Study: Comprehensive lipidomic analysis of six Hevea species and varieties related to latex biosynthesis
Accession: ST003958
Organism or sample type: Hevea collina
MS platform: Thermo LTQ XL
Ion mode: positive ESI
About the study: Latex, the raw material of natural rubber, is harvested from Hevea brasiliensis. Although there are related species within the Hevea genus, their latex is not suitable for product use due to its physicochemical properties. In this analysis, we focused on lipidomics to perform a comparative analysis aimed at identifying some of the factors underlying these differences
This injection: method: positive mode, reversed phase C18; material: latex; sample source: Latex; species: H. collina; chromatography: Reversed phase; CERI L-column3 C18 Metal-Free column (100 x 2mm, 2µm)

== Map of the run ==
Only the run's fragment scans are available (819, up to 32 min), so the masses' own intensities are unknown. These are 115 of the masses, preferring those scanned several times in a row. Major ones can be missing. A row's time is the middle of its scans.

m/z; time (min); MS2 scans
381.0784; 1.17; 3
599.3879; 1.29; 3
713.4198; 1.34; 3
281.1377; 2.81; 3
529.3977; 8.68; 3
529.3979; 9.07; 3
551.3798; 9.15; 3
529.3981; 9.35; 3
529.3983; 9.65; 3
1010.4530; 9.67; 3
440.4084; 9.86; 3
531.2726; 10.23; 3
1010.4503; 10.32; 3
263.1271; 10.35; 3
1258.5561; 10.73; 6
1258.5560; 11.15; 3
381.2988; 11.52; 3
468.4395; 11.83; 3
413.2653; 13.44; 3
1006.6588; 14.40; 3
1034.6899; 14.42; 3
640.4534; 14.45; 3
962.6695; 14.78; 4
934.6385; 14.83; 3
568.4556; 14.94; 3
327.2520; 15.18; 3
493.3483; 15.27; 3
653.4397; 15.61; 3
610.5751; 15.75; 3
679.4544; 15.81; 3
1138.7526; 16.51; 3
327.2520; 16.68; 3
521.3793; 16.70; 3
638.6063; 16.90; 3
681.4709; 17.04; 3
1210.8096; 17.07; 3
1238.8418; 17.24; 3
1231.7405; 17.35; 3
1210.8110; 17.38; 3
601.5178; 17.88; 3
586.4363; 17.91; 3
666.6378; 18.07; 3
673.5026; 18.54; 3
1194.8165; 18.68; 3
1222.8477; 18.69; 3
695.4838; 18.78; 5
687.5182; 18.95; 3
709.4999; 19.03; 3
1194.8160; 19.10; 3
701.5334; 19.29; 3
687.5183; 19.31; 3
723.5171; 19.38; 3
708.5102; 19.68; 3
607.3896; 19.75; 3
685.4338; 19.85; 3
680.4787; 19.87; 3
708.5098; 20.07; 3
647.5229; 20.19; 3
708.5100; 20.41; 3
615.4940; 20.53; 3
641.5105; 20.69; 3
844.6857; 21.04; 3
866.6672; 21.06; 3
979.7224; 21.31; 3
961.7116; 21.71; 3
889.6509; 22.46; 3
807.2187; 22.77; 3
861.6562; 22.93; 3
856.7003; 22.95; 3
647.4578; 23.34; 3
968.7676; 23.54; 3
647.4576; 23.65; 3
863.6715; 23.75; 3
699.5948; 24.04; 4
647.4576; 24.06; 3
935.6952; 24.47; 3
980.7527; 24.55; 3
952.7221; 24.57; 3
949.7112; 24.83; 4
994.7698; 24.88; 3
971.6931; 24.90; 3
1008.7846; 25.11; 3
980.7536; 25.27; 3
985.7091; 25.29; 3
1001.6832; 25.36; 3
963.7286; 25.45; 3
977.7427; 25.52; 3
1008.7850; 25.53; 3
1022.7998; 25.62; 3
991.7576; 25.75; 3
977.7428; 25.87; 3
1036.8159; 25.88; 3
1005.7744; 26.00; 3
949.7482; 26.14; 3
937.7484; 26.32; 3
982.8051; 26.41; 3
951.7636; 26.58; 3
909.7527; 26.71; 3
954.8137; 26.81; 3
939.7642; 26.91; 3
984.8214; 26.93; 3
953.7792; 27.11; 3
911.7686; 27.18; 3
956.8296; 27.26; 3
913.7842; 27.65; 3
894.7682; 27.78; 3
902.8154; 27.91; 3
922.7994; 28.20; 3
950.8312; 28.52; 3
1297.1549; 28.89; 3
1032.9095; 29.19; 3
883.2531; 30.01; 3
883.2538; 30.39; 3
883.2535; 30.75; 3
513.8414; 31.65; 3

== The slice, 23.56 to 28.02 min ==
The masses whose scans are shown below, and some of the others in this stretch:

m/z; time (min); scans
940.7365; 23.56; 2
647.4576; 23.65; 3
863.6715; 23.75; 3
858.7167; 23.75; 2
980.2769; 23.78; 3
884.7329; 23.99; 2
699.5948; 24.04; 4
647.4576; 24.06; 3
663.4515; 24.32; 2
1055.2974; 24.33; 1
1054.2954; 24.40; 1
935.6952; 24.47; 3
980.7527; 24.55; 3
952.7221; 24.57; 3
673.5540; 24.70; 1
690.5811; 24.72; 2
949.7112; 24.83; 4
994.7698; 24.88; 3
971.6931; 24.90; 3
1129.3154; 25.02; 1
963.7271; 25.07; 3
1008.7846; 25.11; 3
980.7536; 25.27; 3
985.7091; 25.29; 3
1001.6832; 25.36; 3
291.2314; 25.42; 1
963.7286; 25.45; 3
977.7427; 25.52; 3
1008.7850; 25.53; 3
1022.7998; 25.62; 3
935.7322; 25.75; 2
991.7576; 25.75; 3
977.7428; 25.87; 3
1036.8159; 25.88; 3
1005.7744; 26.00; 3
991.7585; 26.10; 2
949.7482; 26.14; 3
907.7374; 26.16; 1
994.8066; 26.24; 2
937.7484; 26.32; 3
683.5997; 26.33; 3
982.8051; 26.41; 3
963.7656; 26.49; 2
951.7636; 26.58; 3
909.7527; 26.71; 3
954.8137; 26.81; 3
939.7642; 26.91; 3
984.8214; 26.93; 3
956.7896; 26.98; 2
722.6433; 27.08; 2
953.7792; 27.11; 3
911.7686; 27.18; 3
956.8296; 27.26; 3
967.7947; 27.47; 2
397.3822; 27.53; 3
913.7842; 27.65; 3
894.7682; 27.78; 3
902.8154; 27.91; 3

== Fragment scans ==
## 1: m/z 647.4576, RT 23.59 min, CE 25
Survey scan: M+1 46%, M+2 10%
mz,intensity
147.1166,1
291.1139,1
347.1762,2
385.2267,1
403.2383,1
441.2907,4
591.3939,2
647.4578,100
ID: C42H64O3P+; most likely C42H63O3P as [M+H]+. No structure assigned. Confidence 0.96.
Ranked candidates for C42H63O3P [M+H]+: Irgafos 168, CC(C)(C)c1ccc(OP(Oc2ccc(C(C)(C)C)cc2C(C)(C)C)Oc2ccc(C(C)(C)C)cc2C(C)(C)C)c(C(C)(C)C)c1, p=0.42; tris(3,5-ditert-butylphenyl) phosphite, CC(C)(C)c1cc(OP(Oc2cc(C(C)(C)C)cc(C(C)(C)C)c2)Oc2cc(C(C)(C)C)cc(C(C)(C)C)c2)cc(C(C)(C)C)c1, p=0.03; other, p=0.55
Peak formulas, by exact mass: 647.4578: C42H64O3P+ (precursor); 591.3939: C38H56O3P+ loss of C4H8; 403.2383: C24H36O3P+; 347.1762: C20H28O3P+; 291.1139: C16H20O3P+; 147.1166: C11H15+

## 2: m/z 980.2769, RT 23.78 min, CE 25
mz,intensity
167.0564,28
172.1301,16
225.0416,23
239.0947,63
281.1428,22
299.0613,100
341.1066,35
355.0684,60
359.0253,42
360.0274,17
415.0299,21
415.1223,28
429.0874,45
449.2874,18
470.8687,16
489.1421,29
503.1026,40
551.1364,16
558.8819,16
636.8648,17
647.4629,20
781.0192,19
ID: Reads as siloxane background ion. A better scan would help confirm this. Confidence 0.93.

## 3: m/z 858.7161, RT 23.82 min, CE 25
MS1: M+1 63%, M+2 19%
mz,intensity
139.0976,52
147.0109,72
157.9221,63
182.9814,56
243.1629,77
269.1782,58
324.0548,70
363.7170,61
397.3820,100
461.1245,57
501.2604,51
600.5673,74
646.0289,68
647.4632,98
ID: Best ion formula, uncertain: C53H96NO7+. A better scan would help confirm this.

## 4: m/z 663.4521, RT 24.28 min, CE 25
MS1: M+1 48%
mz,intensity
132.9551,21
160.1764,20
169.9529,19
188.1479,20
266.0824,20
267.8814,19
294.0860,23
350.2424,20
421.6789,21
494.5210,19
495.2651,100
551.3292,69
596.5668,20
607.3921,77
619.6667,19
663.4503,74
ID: Best ion formula, uncertain: C42H64O4P+.

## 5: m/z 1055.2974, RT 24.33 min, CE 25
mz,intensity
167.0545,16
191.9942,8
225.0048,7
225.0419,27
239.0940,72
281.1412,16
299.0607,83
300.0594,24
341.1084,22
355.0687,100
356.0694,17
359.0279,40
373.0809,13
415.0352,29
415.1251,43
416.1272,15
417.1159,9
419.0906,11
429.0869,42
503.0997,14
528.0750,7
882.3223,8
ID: Reads as siloxane background ion. Confidence 0.95.

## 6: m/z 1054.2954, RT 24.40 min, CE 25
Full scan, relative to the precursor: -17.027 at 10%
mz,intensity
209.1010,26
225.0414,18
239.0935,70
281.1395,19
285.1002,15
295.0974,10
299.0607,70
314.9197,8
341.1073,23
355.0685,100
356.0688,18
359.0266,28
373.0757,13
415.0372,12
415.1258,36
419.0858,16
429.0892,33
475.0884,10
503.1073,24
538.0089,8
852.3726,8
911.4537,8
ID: Reads as siloxane background ion. Confidence 0.95.

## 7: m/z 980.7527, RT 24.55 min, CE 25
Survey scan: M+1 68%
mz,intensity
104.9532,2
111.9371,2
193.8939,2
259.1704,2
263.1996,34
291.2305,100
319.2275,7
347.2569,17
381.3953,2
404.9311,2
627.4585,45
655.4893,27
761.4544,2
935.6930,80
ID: Best ion formula, uncertain: C60H102NO9+. Confidence 0.55.
Ranked candidates for C60H98O9 [M+NH4]+: CCCCCc1cc(C)c(CCCCCCCCC(=O)OCC(COC(=O)CCCCCCCCc2oc(CCCCC)cc2C)OC(=O)CCCCCCCCc2oc(CCCCC)cc2C)o1 (in silico), p=0.16; other, p=0.84
Peak formulas, by exact mass: 935.6930: C58H95O9+ loss of C2H7N; 655.4893: C41H67O6+; 627.4585: C39H63O6+; 347.2569: C22H35O3+; 291.2305: C19H31O2+; 263.1996: C17H27O2+

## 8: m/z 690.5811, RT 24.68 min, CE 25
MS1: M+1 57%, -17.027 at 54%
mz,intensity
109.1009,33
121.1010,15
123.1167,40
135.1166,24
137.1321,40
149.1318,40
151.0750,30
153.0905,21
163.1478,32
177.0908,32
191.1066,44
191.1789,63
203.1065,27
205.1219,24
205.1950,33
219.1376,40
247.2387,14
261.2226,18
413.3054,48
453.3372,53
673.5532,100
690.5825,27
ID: C46H76NO3+; most likely C46H72O3 as [M+NH4]+. No structure assigned. Confidence 0.80.
Ranked candidates for C46H72O3 [M+NH4]+: CCCCCC=CCC=CCCCCCCCC(=O)Oc1cc2c(c(C)c1C)OC(C)(CCC=C(C)CCC=C(C)CCC=C(C)C)CC2 (in silico), p=0.11; CCCCCC=CCC=CCCCCCCCC(=O)Oc1cc(C)c2c(c1C)CCC(C)(CCC=C(C)CCC=C(C)CCC=C(C)C)O2 (in silico), p=0.04; other, p=0.85
Peak formulas, by exact mass: 690.5825: C46H76NO3+ (precursor); 673.5532: C46H73O3+ loss of NH3; 219.1376: C14H19O2+; 205.1950: C15H25+; 205.1219: C13H17O2+; 203.1065: C13H15O2+; 191.1789: C14H23+; 191.1066: C12H15O2+; 177.0908: C11H13O2+; 163.1478: C12H19+; 153.0905: C9H13O2+; 151.0750: C9H11O2+; 149.1318: C11H17+; 137.1321: C10H17+; 135.1166: C10H15+; 123.1167: C9H15+; 121.1010: C9H13+; 109.1009: C8H13+

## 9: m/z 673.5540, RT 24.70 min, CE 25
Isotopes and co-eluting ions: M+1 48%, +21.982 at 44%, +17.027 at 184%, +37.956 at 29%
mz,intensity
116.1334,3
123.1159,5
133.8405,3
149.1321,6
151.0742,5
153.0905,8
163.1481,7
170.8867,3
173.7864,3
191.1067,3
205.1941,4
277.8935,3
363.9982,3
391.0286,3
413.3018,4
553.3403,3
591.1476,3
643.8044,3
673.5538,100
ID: Appears at about the same time as scan 8, and together they fit one molecule, C46H72O3, as [M+NH4]+ there and [M+H]+ here. The ion is then C46H73O3+.
Peak formulas, by exact mass: 673.5538: C46H73O3+ (precursor); 413.3018: C27H41O3+; 205.1941: C15H25+; 191.1067: C12H15O2+; 163.1481: C12H19+; 153.0905: C9H13O2+; 151.0742: C9H11O2+; 149.1321: C11H17+; 123.1159: C9H15+

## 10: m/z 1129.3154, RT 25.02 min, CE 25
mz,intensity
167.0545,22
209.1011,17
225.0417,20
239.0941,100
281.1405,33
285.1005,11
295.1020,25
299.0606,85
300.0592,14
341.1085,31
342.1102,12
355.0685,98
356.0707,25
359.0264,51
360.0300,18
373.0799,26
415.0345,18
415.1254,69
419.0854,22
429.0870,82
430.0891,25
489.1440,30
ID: Reads as siloxane background ion. Confidence 0.95.

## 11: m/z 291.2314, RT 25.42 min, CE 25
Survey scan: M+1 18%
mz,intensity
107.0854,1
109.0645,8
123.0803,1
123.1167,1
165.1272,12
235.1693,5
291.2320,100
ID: C19H31O2+; most likely C19H30O2 as [M+H]+. No structure assigned. Confidence 0.83.
Peak formulas, by exact mass: 291.2320: C19H31O2+ (precursor); 165.1272: C11H17O+ loss of C8H14O; 123.1167: C9H15+ loss of C10H16O2; 123.0803: C8H11O+ loss of C11H20O; 109.0645: C7H9O+ loss of C12H22O; 107.0854: C8H11+ loss of C11H20O2

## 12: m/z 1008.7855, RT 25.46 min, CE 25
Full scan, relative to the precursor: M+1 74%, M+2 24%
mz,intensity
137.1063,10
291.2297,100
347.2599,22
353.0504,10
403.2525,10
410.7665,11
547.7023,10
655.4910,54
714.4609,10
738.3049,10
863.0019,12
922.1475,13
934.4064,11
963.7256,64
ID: Neutral losses: C2H7N to 963.7256. No confident formula. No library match.

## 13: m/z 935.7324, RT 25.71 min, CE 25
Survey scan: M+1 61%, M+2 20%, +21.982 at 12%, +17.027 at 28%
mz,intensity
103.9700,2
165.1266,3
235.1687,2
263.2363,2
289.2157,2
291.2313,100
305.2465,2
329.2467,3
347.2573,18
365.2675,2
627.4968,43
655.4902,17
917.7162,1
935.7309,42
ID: Best ion formula, uncertain: C59H99O8+. Confidence 0.50.
Peak formulas, by exact mass: 935.7309: C59H99O8+ (precursor); 655.4902: C41H67O6+; 627.4968: C40H67O5+; 347.2573: C22H35O3+; 291.2313: C19H31O2+

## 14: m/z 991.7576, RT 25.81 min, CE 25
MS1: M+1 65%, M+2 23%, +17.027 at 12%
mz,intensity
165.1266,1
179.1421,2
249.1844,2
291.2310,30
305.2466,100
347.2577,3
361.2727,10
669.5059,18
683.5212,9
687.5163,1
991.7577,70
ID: Best ion formula, uncertain: C62H103O9+. Confidence 0.50.
Ranked candidates for C62H102O9 [M+H]+: CCCCCc1cc(C)c(CCCCCCCCC(=O)OCC(COC(=O)CCCCCCCCc2oc(CCCCC)c(C)c2C)OC(=O)CCCCCCCCc2oc(CCCCC)c(C)c2C)o1 (in silico), p=0.11; other, p=0.89
Peak formulas, by exact mass: 991.7577: C62H103O9+ (precursor); 683.5212: C43H71O6+; 669.5059: C42H69O6+; 361.2727: C23H37O3+; 305.2466: C20H33O2+; 291.2310: C19H31O2+

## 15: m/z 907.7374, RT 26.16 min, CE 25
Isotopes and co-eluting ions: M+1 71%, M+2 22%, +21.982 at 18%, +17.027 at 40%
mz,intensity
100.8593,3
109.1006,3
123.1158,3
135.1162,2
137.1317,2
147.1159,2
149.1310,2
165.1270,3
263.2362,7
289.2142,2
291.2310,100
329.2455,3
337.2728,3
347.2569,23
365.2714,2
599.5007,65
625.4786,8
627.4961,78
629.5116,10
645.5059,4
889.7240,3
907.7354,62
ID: Best ion formula, uncertain: C58H99O7+. Confidence 0.51.
Peak formulas, by exact mass: 907.7354: C58H99O7+ (precursor); 629.5116: C40H69O5+; 627.4961: C40H67O5+; 625.4786: C40H65O5+; 599.5007: C39H67O4+; 347.2569: C22H35O3+; 291.2310: C19H31O2+; 263.2362: C18H31O+

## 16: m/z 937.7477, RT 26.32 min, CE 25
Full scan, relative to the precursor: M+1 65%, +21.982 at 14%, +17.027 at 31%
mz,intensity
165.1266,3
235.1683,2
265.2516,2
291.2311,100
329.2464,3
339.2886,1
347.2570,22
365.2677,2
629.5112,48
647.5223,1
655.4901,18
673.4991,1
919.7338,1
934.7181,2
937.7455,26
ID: C59H101O8+; most likely C59H100O8 as [M+H]+. No structure assigned. Confidence 0.83.
Peak formulas, by exact mass: 937.7455: C59H101O8+ (precursor); 655.4901: C41H67O6+; 629.5112: C40H69O5+; 347.2570: C22H35O3+; 291.2311: C19H31O2+

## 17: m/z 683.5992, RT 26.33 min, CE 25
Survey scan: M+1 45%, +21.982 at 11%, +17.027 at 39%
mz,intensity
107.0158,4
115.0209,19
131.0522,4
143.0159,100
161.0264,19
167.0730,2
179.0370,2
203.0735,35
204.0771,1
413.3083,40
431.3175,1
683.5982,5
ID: [M+H]+ of C42H82O4S; a weak lead is octadecyl 3-(3-octadecoxy-3-oxopropyl)sulfanylpropanoate, CCCCCCCCCCCCCCCCCCOC(=O)CCSCCC(=O)OCCCCCCCCCCCCCCCCCC or something close to it. Confidence 0.60.
Peak formulas, by exact mass: 683.5982: C42H83O4S+ (precursor); 203.0735: C9H15O3S+; 161.0264: C6H9O3S+; 143.0159: C6H7O2S+; 131.0522: C6H11OS+; 115.0209: C5H7OS+; 107.0158: C3H7O2S+

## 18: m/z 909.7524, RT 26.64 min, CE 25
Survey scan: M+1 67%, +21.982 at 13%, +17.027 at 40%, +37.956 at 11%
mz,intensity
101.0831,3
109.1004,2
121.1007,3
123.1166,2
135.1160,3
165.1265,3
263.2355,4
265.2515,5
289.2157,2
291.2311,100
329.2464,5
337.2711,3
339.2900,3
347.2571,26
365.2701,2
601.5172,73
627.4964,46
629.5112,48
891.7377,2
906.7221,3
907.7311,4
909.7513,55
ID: C58H101O7+; most likely C58H100O7 as [M+H]+. No structure assigned. Confidence 0.94. Likely class: Glycerolipids.
Ranked candidates for C58H100O7 [M+H]+: CCCCCC=CCC=CCCCCCCCC(=O)OC(COC(=O)CCCCCCCC=CCCCCCCCC)COC(=O)CCCCCCCCc1oc(CCCCC)cc1C (in silico), p=0.17; other, p=0.83
Peak formulas, by exact mass: 909.7513: C58H101O7+ (precursor); 629.5112: C40H69O5+; 627.4964: C40H67O5+; 601.5172: C39H69O4+; 347.2571: C22H35O3+; 329.2464: C22H33O2+; 291.2311: C19H31O2+; 265.2515: C18H33O+

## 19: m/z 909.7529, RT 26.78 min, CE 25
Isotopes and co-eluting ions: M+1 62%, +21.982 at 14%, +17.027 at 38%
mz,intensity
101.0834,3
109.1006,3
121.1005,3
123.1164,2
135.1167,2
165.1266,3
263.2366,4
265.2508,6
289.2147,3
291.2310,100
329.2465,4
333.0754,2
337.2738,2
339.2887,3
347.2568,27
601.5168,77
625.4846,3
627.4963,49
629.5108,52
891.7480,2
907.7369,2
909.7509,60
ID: C58H101O7+; most likely C58H100O7 as [M+H]+. No structure assigned. Confidence 0.94. Likely class: Glycerolipids.
Ranked candidates for C58H100O7 [M+H]+: CCCCCC=CCC=CCCCCCCCC(=O)OC(COC(=O)CCCCCCCC=CCCCCCCCC)COC(=O)CCCCCCCCc1oc(CCCCC)cc1C (in silico), p=0.17; other, p=0.83
Peak formulas, by exact mass: 909.7509: C58H101O7+ (precursor); 629.5108: C40H69O5+; 627.4963: C40H67O5+; 601.5168: C39H69O4+; 347.2568: C22H35O3+; 329.2465: C22H33O2+; 291.2310: C19H31O2+; 265.2508: C18H33O+

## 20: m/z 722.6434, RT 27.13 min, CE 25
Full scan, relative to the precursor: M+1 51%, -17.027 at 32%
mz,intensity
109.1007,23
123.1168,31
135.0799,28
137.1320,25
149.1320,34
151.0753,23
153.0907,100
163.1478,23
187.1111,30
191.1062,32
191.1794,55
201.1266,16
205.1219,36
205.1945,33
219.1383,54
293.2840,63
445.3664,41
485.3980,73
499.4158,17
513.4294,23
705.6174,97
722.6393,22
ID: C48H84NO3+; most likely C48H80O3 as [M+NH4]+. No structure assigned. Confidence 0.95.
Peak formulas, by exact mass: 722.6393: C48H84NO3+ (precursor); 445.3664: C29H49O3+; 205.1945: C15H25+; 205.1219: C13H17O2+; 201.1266: C14H17O+; 191.1794: C14H23+; 191.1062: C12H15O2+; 187.1111: C13H15O+; 163.1478: C12H19+; 153.0907: C9H13O2+; 151.0753: C9H11O2+; 149.1320: C11H17+; 137.1320: C10H17+; 135.0799: C9H11O+; 123.1168: C9H15+; 109.1007: C8H13+

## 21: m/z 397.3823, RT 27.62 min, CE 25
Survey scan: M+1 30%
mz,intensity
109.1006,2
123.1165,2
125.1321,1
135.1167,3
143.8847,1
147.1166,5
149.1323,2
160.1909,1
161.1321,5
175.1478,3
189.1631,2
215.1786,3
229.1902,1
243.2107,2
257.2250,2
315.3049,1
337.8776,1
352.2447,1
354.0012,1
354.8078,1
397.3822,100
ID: Ion formula C29H49+; adduct and structure open. Confidence 0.98.
Peak formulas, by exact mass: 397.3822: C29H49+ (precursor); 257.2250: C19H29+ loss of C10H20; 215.1786: C16H23+ loss of C13H26; 189.1631: C14H21+; 175.1478: C13H19+; 161.1321: C12H17+; 149.1323: C11H17+; 147.1166: C11H15+; 135.1167: C10H15+; 125.1321: C9H17+; 123.1165: C9H15+; 109.1006: C8H13+

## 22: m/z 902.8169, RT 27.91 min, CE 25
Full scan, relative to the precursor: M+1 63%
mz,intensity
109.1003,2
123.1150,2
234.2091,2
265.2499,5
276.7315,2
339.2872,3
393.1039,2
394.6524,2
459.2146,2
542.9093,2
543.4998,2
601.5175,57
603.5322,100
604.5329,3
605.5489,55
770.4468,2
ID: Lipid: TG 54:3 (C57H104O6, [M+NH4]+). Sum composition; the individual chains are not resolved.
Peak formulas, by exact mass: 605.5489: C39H73O4+; 603.5322: C39H71O4+; 601.5175: C39H69O4+

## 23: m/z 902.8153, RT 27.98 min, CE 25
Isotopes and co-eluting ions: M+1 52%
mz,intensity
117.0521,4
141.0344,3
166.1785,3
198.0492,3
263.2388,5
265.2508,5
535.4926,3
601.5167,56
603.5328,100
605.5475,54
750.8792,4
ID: triacylglycerol; TG 54:3; C57H104O6; [M+NH4]+. Sum composition; the individual chains are not resolved.
Peak formulas, by exact mass: 605.5475: C39H73O4+; 603.5328: C39H71O4+; 601.5167: C39H69O4+; 265.2508: C18H33O+

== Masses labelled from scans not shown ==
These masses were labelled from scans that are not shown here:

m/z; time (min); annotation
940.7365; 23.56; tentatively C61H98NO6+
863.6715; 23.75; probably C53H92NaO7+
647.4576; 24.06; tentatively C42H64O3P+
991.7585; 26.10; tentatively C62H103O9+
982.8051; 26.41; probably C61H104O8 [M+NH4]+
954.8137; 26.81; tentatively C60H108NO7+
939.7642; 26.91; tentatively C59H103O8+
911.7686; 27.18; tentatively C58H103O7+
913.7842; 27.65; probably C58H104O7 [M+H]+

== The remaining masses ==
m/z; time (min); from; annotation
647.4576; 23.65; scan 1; probably C42H63O3P [M+H]+
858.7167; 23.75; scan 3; tentatively C53H96NO7+
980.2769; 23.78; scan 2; probably a siloxane background ion
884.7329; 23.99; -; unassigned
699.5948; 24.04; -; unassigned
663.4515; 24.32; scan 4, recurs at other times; tentatively C42H64O4P+ (perhaps background, or a peak's tail)
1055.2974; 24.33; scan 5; probably a siloxane background ion
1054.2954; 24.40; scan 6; probably a siloxane background ion
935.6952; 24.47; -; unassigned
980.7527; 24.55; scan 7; tentatively C60H102NO9+
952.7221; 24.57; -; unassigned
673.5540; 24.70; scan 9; probably C46H72O3 [M+H]+
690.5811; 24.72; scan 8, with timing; probably [M+NH4]+ of the molecule that gives 673.5540 (C46H72O3)
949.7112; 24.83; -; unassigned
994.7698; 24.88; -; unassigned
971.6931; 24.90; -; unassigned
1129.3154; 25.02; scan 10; probably a siloxane background ion
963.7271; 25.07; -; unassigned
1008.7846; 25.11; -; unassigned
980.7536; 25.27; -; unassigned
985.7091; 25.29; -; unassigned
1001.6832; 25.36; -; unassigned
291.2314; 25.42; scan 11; probably C19H30O2 [M+H]+
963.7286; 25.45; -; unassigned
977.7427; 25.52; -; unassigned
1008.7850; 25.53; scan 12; unassigned
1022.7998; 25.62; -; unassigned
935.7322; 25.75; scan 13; tentatively C59H99O8+
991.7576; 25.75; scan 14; tentatively C62H103O9+
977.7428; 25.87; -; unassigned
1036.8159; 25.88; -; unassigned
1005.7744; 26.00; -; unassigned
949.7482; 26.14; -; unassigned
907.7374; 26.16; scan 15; tentatively C58H99O7+
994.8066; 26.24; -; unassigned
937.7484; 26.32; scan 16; probably C59H100O8 [M+H]+
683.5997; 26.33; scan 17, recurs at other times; tentatively octadecyl 3-(3-octadecoxy-3-oxopropyl)sulfanylpropanoate or an isomer, C42H82O4S [M+H]+, usually a lab contaminant (perhaps background, or a peak's tail)
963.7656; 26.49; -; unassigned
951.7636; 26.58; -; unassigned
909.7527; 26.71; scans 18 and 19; probably C58H100O7 [M+H]+
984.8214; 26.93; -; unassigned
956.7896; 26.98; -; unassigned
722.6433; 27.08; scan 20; probably C48H80O3 [M+NH4]+
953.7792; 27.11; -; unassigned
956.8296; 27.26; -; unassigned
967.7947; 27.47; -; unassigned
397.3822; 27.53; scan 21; C29H49+
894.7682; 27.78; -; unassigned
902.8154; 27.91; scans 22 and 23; TG 54:3, C57H104O6 [M+NH4]+

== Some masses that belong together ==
- At 24.70 min, 2 masses probably come from one molecule, C46H72O3: 673.5540 [M+H]+ and 690.5811 [M+NH4]+.